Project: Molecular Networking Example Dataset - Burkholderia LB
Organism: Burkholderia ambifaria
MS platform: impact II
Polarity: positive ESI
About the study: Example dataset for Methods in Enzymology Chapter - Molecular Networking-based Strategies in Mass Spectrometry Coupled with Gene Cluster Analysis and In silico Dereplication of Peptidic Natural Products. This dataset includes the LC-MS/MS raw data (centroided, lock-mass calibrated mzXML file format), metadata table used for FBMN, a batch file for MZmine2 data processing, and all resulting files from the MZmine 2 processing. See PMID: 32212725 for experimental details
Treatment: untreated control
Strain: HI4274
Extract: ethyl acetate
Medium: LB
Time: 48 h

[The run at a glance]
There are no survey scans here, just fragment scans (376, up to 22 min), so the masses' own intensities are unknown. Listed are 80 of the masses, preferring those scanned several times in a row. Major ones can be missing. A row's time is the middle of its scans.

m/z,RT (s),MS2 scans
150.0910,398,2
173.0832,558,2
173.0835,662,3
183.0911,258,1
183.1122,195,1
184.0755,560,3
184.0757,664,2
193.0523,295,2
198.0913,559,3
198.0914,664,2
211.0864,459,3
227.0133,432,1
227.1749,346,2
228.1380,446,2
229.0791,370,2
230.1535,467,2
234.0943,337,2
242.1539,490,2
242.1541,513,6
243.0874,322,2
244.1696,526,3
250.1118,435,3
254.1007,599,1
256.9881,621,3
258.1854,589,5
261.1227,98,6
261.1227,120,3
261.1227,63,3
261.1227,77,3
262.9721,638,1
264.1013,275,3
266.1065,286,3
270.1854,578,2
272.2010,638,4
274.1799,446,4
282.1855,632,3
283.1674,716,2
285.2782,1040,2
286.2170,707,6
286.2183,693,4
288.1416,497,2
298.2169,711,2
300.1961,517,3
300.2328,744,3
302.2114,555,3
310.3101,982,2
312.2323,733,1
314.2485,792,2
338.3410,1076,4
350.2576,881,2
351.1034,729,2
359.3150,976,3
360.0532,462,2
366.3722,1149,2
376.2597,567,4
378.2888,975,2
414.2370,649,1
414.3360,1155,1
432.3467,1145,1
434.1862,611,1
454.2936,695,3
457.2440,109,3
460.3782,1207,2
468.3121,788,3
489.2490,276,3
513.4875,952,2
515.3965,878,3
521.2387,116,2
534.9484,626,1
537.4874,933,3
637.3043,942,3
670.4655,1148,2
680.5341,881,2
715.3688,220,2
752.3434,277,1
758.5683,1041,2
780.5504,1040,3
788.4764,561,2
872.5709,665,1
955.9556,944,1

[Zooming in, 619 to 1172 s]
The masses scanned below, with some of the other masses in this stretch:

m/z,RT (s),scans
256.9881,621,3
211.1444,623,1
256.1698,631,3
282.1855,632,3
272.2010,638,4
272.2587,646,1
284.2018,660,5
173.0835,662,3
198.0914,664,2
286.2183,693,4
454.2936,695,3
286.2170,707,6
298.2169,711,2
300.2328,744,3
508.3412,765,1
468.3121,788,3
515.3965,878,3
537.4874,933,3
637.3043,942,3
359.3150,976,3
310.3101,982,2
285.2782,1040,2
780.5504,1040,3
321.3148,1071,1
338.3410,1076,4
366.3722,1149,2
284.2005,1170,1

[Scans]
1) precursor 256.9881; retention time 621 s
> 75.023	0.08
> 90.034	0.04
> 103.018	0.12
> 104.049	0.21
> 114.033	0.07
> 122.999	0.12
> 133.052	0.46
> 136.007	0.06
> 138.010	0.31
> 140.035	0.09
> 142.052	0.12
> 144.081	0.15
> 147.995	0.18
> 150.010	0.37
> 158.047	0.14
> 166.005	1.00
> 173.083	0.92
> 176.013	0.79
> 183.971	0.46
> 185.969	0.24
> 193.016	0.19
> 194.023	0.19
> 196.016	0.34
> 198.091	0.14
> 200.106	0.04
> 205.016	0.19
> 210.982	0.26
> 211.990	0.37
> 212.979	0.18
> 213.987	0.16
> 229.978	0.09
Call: Ion formula probably C10H7Cl2N2O2+. A better scan would help confirm this.

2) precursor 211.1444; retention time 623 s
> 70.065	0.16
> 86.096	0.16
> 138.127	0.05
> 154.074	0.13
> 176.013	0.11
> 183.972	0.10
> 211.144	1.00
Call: Assigned product ions: 86.096 C5H12N+, 70.065 C4H8N+. Likely formula C11H18N2O2 ([M+H]+, ion C11H19N2O2+). Class: Carboxylic acids and derivatives.
Chance of each structure for C11H18N2O2 [M+H]+:
  Cyclo(proline-leucine), CC(C)CC1NC(=O)C2CCCN2C1=O, p=0.46
  CCCCC1NC(=O)C2CCCN2C1=O, p=0.04
  none of these, p=0.50

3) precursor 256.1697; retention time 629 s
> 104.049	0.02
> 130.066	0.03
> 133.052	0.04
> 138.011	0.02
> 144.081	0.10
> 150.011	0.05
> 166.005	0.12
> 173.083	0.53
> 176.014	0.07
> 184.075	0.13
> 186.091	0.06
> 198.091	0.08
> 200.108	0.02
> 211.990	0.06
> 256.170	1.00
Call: Fragments: 198.091 C13H12NO+, 184.075 C12H10NO+, 144.081 C10H10N+. The ion is C17H22NO+. Class: Quinolines and derivatives.

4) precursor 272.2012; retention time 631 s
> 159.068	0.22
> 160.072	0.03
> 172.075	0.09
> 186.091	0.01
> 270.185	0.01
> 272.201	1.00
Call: Peaks explained: 186.091 C12H12NO+, 172.075 C11H10NO+. Tentatively 2-Nonylquinolin-4(1h)-One, CCCCCCCCCc1cc(=O)c2ccccc2[nH]1 (C18H25NO, [M+H]+).
Chance of each structure for C18H25NO [M+H]+:
  2-Nonylquinolin-4(1h)-One, CCCCCCCCCc1cc(=O)c2ccccc2[nH]1, p=0.63
  3-methyl-2-octyl-1H-quinolin-4-one, CCCCCCCCc1[nH]c2ccccc2c(=O)c1C, p=0.04
  none of these, p=0.33

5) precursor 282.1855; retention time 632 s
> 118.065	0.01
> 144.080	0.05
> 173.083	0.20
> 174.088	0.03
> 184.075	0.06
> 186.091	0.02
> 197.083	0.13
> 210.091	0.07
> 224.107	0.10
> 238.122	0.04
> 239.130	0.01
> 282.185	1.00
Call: Fragment formulas: 238.122 C16H16NO+, 224.107 C15H14NO+, 210.091 C14H12NO+, 186.091 C12H12NO+, 184.075 C12H10NO+, 144.080 C10H10N+. Level 4: C19H23NO | [M+H]+.

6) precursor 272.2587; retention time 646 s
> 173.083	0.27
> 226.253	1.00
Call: Likely formula C16H33NO2 ([M+H]+, ion C16H34NO2+). Class: Carboxylic acids and derivatives.
Chance of each structure for C16H33NO2 [M+H]+:
  2-aminohexadecanoic acid, CCCCCCCCCCCCCCC(N)C(=O)O, p=0.08
  2-(decylamino)-3-methylpentanoic acid, CCCCCCCCCCNC(C(=O)O)C(C)CC, p=0.04
  2-(dimethylamino)tetradecanoic acid, CCCCCCCCCCCCC(C(=O)O)N(C)C, p=0.04
  none of these, p=0.84

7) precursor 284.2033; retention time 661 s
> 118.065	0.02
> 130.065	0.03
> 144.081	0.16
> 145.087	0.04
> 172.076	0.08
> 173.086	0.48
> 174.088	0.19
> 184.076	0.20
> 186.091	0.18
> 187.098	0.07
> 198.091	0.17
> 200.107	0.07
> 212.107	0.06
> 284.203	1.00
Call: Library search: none. Formula: undetermined. Small ions: 130.065 C9H8N+.

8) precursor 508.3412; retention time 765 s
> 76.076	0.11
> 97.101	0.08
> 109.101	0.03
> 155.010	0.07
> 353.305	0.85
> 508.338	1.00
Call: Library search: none. Candidate ion formulas, none certain: C25H51NO7P+ 0.40. Small ions: 97.101 C7H13+, 76.076 C3H10NO+.

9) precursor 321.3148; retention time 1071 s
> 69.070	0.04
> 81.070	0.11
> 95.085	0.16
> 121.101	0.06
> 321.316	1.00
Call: Fragments: 95.085 C7H11+, 81.070 C6H9+. Ion formula probably C22H41O+.

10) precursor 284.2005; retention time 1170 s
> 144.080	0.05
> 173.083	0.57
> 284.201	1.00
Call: Likely formula C19H25NO ([M+H]+, ion C19H26NO+).

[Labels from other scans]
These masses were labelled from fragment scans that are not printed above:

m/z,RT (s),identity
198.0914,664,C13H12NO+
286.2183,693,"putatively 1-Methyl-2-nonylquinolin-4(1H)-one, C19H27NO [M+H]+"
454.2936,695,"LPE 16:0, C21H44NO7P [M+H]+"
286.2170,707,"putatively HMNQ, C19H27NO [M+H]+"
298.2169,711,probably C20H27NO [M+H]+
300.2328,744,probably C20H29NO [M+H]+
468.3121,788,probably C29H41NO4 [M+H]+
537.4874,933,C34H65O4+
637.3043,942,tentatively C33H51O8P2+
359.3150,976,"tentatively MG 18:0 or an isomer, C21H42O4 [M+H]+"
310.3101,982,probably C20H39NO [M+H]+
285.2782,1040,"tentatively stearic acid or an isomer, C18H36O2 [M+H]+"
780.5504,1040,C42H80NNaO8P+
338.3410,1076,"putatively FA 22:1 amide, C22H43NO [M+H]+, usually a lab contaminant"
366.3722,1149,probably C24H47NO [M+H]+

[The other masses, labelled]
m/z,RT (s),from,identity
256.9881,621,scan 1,tentatively C10H7Cl2N2O2+
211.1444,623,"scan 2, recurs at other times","probably C11H18N2O2 [M+H]+ (perhaps background, or a peak's tail)"
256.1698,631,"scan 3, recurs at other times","C17H22NO+ (perhaps background, or a peak's tail)"
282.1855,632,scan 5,probably C19H23NO [M+H]+
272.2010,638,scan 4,"tentatively 2-Nonylquinolin-4(1h)-One, C18H25NO [M+H]+"
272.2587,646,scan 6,probably C16H33NO2 [M+H]+
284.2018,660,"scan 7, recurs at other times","unassigned (perhaps background, or a peak's tail)"
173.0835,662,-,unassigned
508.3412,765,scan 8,unassigned
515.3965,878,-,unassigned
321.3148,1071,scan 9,tentatively C22H41O+
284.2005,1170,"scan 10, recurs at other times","probably C19H25NO [M+H]+ (perhaps background, or a peak's tail)"